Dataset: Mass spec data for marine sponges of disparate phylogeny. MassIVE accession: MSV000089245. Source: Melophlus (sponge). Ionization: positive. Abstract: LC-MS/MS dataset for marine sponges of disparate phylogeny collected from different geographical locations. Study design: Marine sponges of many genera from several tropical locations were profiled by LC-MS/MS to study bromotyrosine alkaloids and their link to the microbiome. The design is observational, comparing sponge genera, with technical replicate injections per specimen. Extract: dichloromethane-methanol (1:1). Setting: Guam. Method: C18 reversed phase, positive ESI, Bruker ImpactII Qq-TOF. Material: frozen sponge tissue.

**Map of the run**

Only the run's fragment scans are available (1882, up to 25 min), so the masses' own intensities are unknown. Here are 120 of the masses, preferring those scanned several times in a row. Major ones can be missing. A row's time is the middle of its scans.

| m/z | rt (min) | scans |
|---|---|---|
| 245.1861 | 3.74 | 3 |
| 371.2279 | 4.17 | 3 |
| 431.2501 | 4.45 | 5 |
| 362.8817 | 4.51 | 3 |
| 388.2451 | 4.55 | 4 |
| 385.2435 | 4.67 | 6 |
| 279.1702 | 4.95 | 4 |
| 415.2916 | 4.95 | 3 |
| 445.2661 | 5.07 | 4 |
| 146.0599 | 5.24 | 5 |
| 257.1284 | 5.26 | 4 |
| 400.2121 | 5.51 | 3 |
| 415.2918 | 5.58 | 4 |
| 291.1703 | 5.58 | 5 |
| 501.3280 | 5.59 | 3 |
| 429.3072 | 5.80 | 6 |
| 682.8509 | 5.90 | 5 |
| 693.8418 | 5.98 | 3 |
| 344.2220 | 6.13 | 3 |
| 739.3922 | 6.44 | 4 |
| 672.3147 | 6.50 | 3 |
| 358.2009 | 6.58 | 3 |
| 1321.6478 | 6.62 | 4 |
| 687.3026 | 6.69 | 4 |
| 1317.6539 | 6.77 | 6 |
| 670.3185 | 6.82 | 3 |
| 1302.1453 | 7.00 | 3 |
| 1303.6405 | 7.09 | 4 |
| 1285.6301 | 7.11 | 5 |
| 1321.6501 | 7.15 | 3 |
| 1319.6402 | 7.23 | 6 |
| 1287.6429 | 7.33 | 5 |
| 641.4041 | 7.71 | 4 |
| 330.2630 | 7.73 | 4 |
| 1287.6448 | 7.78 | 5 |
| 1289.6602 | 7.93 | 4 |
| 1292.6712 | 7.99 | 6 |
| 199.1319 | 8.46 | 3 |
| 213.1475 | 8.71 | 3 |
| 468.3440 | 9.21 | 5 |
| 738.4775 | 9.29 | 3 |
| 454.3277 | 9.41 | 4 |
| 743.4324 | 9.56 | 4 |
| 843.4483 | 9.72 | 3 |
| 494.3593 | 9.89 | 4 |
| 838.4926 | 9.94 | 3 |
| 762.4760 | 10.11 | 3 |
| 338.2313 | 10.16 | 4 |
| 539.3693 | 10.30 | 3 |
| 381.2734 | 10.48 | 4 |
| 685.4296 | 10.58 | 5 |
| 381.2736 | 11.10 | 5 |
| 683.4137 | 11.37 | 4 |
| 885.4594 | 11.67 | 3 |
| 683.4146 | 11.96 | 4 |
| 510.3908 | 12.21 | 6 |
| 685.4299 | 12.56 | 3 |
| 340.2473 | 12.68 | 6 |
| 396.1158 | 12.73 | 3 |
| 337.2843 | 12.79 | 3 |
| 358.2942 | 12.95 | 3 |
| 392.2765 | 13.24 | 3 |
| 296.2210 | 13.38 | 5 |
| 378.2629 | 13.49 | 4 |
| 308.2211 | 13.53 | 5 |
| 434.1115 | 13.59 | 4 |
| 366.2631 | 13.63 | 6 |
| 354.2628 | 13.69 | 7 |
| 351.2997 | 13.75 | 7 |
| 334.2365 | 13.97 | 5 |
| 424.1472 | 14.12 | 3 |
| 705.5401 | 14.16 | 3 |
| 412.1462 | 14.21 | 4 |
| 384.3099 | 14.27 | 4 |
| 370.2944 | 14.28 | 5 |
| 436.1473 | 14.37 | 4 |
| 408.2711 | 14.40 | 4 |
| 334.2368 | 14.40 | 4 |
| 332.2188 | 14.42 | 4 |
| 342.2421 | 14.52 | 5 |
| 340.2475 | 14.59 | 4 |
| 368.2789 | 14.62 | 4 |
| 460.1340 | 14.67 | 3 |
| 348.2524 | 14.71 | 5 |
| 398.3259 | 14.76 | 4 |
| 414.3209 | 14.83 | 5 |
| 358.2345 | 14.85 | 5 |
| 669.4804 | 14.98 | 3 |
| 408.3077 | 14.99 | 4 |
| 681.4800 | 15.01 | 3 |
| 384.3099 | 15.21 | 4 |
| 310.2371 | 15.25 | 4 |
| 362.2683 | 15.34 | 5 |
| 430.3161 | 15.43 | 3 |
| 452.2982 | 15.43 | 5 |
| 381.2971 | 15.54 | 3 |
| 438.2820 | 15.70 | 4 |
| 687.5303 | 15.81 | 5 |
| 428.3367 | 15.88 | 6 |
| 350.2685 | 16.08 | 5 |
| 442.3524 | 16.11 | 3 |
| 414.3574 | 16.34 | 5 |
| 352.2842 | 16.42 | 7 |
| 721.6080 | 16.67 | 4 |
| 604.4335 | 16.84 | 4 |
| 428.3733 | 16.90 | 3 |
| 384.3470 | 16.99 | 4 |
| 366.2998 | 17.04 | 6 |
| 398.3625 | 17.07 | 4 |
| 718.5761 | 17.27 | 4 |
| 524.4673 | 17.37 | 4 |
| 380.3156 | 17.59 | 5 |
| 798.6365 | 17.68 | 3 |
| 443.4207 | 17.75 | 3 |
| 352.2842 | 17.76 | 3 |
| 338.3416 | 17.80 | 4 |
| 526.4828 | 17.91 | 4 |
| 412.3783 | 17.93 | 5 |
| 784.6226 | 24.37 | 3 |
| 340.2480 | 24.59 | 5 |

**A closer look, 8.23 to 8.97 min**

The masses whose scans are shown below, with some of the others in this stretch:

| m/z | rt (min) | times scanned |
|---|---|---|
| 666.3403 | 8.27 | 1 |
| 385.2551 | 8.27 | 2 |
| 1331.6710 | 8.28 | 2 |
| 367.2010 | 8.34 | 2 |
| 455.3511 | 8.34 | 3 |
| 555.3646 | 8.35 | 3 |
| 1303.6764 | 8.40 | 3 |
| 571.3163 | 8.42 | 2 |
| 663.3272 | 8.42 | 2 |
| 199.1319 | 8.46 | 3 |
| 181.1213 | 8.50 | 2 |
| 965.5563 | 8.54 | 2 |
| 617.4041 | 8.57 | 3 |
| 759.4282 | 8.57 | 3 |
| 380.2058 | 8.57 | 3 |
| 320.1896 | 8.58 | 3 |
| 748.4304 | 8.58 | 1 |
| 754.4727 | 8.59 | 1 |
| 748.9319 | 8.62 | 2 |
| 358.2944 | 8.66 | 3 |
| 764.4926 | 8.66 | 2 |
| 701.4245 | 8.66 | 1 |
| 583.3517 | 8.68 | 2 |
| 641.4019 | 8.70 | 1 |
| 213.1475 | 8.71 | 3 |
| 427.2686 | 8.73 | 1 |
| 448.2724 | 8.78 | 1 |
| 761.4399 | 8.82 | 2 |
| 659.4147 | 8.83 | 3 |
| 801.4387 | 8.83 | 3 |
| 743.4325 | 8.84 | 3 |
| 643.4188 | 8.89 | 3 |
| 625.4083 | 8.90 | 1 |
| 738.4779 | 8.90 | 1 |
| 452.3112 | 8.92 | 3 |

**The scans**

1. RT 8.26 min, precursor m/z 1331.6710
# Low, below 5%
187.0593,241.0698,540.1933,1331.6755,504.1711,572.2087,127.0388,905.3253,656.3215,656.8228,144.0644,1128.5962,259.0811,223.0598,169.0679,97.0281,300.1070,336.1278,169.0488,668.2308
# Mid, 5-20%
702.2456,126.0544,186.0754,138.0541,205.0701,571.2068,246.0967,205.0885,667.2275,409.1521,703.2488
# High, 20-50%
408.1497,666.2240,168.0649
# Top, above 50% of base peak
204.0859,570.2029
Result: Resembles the [M+H]+ spectrum of Sarasinoside A1 (CC(=O)NC1C(OC2COC(OC3CCC4(C)C5=C(CCC4C3(C)C)C3CCC(C(C)CC(=O)C=C(C)C)C3(C)CC5)C(OC3OC(COC4OC(CO)C(O)C(O)C4OC4OC(CO)C(O)C(O)C4O)C(O)C(O)C3NC(C)=O)C2O)OC(CO)C(O)C1O, m/z 1289.6637); the precursor differs by +C2H2O. Likely C64H102N2O27, observed as [M+H]+.
Peak assignments: 97.0281: C5H5O2+; 126.0544: C6H8NO2+; 138.0541: C7H8NO2+; 144.0644: C6H10NO3+; 168.0649: C8H10NO3+; 186.0754: C8H12NO4+; 187.0593: C8H11O5+; 204.0859: C8H14NO5+; 205.0701: C8H13O6+; 223.0598: C11H11O5+; 241.0698: C11H13O6+; 246.0967: C10H16NO6+; 259.0811: C11H15O7+; 300.1070: C13H18NO7+; 336.1278: C13H22NO9+; 408.1497: C16H26NO11+; 1331.6755: C64H103N2O27+ precursor

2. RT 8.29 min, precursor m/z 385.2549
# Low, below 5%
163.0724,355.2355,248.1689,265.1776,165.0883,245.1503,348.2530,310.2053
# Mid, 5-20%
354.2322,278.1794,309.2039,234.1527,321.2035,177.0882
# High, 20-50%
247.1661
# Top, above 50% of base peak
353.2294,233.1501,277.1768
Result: Neutral losses: CH4O to 353.2294.

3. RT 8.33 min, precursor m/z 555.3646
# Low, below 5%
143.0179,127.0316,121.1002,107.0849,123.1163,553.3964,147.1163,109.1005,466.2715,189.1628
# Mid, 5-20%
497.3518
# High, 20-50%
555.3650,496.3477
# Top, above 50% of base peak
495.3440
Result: C32H52NaO6+; most likely C32H52O6 as [M+Na]+. No structure assigned. (p = 0.99).
Peak assignments: 495.3440: C30H48NaO4+ loss of C2H4O2; 555.3650: C32H52NaO6+ precursor

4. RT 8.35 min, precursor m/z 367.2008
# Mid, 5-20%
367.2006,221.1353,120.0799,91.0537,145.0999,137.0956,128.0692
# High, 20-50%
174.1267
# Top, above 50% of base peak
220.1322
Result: Tentative formulas, best first: C22H27N2O3+, score 0.87. If right, neutral C22H26N2O3, [M+H]+. If C22H27N2O3+: peaks explained: 220.1322 C13H18NO2+, 174.1267 C12H16N+, 145.0999 C11H13+, 137.0956 C9H13O+, 128.0692 C6H10NO2+, 120.0799 C8H10N+, 91.0537 C7H7+.

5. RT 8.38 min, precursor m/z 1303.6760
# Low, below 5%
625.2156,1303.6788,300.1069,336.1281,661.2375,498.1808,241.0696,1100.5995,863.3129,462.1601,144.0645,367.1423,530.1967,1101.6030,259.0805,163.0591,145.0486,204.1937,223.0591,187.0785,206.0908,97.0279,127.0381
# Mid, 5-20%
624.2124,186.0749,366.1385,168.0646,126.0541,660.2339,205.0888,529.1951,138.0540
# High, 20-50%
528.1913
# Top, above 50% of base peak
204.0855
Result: Level 3: related to the [M+H]+ ion of Sarasinoside G, CC(=O)NC1C(OC2COC(OC3CCC4(C)C5=CCC6(C)C(C(C)CC(=O)C=C(C)C)CCC6(C)C5CCC4C3(C)C)C(OC3OC(COC4OCC(O)C(O)C4OC4OC(CO)C(O)C(O)C4O)C(O)C(O)C3NC(C)=O)C2O)OC(CO)C(O)C1O, with +CH2O (+30.0106 Da). Formula C63H102N2O26, [M+H]+.
Peak assignments: 97.0279: C5H5O2+; 126.0541: C6H8NO2+; 127.0381: C6H7O3+; 138.0540: C7H8NO2+; 144.0645: C6H10NO3+; 145.0486: C6H9O4+; 163.0591: C6H11O5+; 168.0646: C8H10NO3+; 186.0749: C8H12NO4+; 204.0855: C8H14NO5+; 223.0591: C11H11O5+; 241.0696: C11H13O6+; 259.0805: C11H15O7+; 300.1069: C13H18NO7+; 336.1281: C13H22NO9+; 366.1385: C14H24NO10+; 462.1601: C19H28NO12+; 1100.5995: C55H90NO21+; 1303.6788: C63H103N2O26+ precursor

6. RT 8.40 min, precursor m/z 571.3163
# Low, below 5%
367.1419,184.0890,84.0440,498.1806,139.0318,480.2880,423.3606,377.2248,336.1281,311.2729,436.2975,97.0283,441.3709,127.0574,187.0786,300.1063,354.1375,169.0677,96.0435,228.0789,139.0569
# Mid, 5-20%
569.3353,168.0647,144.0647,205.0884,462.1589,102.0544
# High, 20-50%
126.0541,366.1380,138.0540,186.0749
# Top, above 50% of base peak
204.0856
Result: By mass alone: 144.0647 C6H10NO3+, 102.0544 C4H8NO2+.

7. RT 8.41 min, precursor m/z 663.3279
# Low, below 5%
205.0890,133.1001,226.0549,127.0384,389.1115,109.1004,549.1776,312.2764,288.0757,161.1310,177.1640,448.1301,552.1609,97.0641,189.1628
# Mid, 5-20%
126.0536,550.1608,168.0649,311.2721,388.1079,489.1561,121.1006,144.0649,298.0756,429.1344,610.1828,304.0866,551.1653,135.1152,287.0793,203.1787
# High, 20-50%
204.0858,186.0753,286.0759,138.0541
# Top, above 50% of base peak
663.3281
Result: By mass alone: 144.0649 C6H10NO3+, 121.1006 C9H13+, 109.1004 C8H13+.

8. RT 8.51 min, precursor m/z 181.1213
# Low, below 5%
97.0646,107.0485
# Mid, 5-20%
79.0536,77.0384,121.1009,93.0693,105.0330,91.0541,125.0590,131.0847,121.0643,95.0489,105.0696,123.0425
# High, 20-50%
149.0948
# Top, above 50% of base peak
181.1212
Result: The ion is C11H17O2+. (p = 1.00).
Peak assignments: 77.0384: C6H5+ loss of C5H12O2; 79.0536: C6H7+ loss of C5H10O2; 91.0541: C7H7+ loss of C4H10O2; 93.0693: C7H9+ loss of C4H8O2; 95.0489: C6H7O+ loss of C5H10O; 97.0646: C6H9O+ loss of C5H8O; 105.0696: C8H9+ loss of C3H8O2; 107.0485: C7H7O+ loss of C4H10O; 121.0643: C8H9O+ loss of C3H8O; 121.1009: C9H13+ loss of C2H4O2; 125.0590: C7H9O2+ loss of C4H8; 131.0847: C10H11+; 149.0948: C10H13O+ loss of CH4O; 181.1212: C11H17O2+ precursor

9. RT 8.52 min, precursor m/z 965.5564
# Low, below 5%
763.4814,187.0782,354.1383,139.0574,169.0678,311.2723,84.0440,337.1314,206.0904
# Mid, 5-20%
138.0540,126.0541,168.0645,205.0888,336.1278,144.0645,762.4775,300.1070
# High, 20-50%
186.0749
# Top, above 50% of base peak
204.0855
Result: [M+H]+ of Sarasinoside N (C50H80N2O16); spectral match. C1(C)(C)C(OC2OCC(OC3OC(CO)C(O)C(O)C3NC(C)=O)C(O)C2OC2OC(CO)C(O)C(O)C2NC(C)=O)CCC2(C)C3=C(CCC21)C1CCC(C(C)CC(=O)C=C(C)C)C1(C)CC3 Isomers are not excluded.
Peak assignments: 84.0440: C4H6NO+; 126.0541: C6H8NO2+; 138.0540: C7H8NO2+; 144.0645: C6H10NO3+; 168.0645: C8H10NO3+; 186.0749: C8H12NO4+; 204.0855: C8H14NO5+; 300.1070: C13H18NO7+; 311.2723: C23H35+; 336.1278: C13H22NO9+; 354.1383: C13H24NO10+; 762.4775: C42H68NO11+

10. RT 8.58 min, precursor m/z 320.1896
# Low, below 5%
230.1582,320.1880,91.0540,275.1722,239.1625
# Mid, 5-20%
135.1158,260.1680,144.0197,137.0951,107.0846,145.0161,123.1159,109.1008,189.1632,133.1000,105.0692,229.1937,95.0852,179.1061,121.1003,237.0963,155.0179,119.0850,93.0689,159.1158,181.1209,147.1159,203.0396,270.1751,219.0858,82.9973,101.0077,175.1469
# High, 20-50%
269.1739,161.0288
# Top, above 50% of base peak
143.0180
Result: Neutral losses: C2H4O2 to 260.1680. By mass alone: 159.1158 C12H15+, 147.1159 C11H15+, 123.1159 C9H15+, 121.1003 C9H13+, 119.0850 C9H11+, 109.1008 C8H13+, 105.0692 C8H9+, 95.0852 C7H11+.

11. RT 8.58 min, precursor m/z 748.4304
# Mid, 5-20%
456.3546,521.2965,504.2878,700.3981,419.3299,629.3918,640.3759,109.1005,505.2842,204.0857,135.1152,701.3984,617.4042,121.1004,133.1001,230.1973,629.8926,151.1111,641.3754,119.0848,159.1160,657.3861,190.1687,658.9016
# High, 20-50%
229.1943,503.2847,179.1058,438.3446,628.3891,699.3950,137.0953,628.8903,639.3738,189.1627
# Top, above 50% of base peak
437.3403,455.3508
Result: By mass alone: 159.1160 C12H15+, 121.1004 C9H13+, 119.0848 C9H11+, 109.1005 C8H13+.

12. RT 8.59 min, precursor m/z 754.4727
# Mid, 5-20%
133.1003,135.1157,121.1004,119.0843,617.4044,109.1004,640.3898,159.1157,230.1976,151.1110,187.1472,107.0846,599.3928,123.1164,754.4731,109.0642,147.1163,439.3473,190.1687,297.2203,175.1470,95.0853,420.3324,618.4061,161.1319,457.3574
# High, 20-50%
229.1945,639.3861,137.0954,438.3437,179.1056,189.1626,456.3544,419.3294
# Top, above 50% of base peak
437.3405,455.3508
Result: The ion is C40H68NO12+. (p = 0.98).
Peak assignments: 95.0853: C7H11+; 107.0846: C8H11+; 109.0642: C7H9O+; 109.1004: C8H13+; 119.0843: C9H11+; 121.1004: C9H13+; 123.1164: C9H15+; 133.1003: C10H13+; 135.1157: C10H15+; 137.0954: C9H13O+; 147.1163: C11H15+; 151.1110: C10H15O+; 159.1157: C12H15+; 161.1319: C12H17+; 175.1470: C13H19+; 179.1056: C11H15O2+; 187.1472: C14H19+; 189.1626: C14H21+; 229.1945: C17H25+; 297.2203: C21H29O+; 437.3405: C30H45O2+; 455.3508: C30H47O3+; 617.4044: C36H57O8+ loss of C4H11NO4; 639.3861: C38H55O8+; 754.4731: C40H68NO12+ precursor

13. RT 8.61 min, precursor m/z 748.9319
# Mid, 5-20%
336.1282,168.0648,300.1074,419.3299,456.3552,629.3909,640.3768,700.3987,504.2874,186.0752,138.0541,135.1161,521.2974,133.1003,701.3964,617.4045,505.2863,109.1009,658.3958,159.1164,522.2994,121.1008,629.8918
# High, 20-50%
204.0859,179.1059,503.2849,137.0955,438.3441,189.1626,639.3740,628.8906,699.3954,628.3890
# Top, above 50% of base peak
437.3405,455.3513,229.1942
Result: By mass alone: 159.1164 C12H15+, 135.1161 C10H15+, 133.1003 C10H13+, 121.1008 C9H13+, 109.1009 C8H13+.

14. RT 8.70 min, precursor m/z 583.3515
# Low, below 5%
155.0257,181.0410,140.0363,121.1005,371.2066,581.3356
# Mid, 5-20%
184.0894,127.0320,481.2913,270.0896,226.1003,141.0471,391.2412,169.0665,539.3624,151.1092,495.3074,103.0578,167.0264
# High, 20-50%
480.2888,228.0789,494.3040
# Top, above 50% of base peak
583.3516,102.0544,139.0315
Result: By mass alone: 121.1005 C9H13+, 102.0544 C4H8NO2+.

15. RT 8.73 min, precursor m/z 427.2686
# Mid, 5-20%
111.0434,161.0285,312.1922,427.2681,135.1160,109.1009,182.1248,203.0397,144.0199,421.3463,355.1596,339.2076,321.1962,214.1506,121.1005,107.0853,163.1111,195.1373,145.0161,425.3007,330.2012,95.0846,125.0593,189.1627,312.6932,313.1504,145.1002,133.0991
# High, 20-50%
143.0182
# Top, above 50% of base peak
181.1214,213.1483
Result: By mass alone: 135.1160 C10H15+, 121.1005 C9H13+, 109.1009 C8H13+, 107.0853 C8H11+.

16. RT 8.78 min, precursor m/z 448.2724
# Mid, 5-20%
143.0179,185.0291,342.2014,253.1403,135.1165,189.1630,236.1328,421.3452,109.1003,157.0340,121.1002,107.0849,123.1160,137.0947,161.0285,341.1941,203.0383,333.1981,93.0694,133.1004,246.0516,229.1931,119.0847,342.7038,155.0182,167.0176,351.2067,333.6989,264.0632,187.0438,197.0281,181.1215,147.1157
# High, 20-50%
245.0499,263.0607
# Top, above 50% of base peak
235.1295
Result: By mass alone: 135.1165 C10H15+, 133.1004 C10H13+, 123.1160 C9H15+, 119.0847 C9H11+, 109.1003 C8H13+, 107.0849 C8H11+, 93.0694 C7H9+.

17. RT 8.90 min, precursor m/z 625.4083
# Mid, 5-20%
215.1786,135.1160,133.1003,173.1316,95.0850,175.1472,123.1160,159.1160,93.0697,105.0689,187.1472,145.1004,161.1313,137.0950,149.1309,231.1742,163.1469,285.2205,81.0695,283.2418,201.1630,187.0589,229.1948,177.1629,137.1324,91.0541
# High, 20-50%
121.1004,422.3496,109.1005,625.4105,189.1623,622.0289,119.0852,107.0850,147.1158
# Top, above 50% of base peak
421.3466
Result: Ion formula probably C38H57O7+. (p = 0.78).
Peak assignments: 81.0695: C6H9+; 91.0541: C7H7+; 93.0697: C7H9+; 95.0850: C7H11+; 105.0689: C8H9+; 107.0850: C8H11+; 109.1005: C8H13+; 119.0852: C9H11+; 121.1004: C9H13+; 123.1160: C9H15+; 133.1003: C10H13+; 135.1160: C10H15+; 137.0950: C9H13O+; 137.1324: C10H17+; 145.1004: C11H13+; 147.1158: C11H15+; 159.1160: C12H15+; 161.1313: C12H17+; 163.1469: C12H19+; 173.1316: C13H17+; 175.1472: C13H19+; 177.1629: C13H21+; 187.0589: C8H11O5+; 187.1472: C14H19+; 189.1623: C14H21+; 201.1630: C15H21+; 215.1786: C16H23+; 229.1948: C17H25+; 231.1742: C16H23O+; 283.2418: C21H31+; 285.2205: C20H29O+; 421.3466: C30H45O+; 625.4105: C38H57O7+ precursor

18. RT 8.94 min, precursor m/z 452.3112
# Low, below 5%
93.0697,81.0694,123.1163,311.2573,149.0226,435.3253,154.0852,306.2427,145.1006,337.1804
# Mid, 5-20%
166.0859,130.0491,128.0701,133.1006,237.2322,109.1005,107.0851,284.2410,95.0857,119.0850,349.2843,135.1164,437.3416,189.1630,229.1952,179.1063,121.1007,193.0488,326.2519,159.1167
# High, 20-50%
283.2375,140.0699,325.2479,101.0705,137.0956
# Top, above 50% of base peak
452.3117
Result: Tentative formulas, best first: C24H42N3O5+, score 0.27. By mass alone: 159.1167 C12H15+, 145.1006 C11H13+, 135.1164 C10H15+, 133.1006 C10H13+, 130.0491 C5H8NO3+, 123.1163 C9H15+, 121.1007 C9H13+, 119.0850 C9H11+, 109.1005 C8H13+, 107.0851 C8H11+, 101.0705 C4H9N2O+, 95.0857 C7H11+, 93.0697 C7H9+, 81.0694 C6H9+.

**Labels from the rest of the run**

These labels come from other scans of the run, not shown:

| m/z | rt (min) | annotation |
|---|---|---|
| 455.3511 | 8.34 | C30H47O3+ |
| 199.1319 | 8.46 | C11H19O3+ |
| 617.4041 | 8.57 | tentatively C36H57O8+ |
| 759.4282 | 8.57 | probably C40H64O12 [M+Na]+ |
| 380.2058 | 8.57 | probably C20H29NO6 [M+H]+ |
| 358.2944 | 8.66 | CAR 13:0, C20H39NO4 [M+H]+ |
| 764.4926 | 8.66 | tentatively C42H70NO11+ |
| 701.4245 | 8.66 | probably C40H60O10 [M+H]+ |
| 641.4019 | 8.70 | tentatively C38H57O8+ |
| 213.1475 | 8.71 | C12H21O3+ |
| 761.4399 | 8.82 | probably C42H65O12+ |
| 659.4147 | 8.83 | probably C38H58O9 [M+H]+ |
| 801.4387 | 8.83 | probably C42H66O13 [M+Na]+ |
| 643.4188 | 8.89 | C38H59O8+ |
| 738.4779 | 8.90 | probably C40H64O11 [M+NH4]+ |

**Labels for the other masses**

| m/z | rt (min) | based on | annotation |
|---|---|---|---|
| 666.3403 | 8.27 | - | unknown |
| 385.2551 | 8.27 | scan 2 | unknown |
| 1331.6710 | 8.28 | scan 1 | probably C64H102N2O27 [M+H]+ |
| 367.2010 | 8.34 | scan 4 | unknown |
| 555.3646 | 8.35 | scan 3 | probably C32H52O6 [M+Na]+ |
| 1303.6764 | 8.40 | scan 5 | probably C63H102N2O26 [M+H]+ |
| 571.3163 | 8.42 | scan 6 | unknown |
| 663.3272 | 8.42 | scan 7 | unknown |
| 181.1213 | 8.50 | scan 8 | C11H17O2+ |
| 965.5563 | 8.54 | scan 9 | putatively Sarasinoside N or an isomer, C50H80N2O16 [M+H]+ |
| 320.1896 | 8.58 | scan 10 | unknown |
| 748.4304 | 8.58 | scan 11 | unknown |
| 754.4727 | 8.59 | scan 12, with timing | probably [M+NH4]+ of the molecule that gives 759.4282 (C40H64O12) |
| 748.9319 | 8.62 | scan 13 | unknown |
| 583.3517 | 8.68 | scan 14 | unknown |
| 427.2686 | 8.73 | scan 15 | unknown |
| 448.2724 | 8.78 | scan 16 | unknown |
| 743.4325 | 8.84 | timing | probably [M+Na]+ of the molecule that gives 738.4779 (C40H64O11) |
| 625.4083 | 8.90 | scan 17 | tentatively C38H57O7+ |
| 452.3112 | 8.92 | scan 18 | unknown |

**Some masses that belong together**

- At 8.57 min, 2 masses probably come from one molecule, C40H64O12: 759.4282 [M+Na]+ and 754.4727 [M+NH4]+.
- At 8.90 min, 2 masses probably come from one molecule, C40H64O11: 738.4779 [M+NH4]+ and 743.4325 [M+Na]+.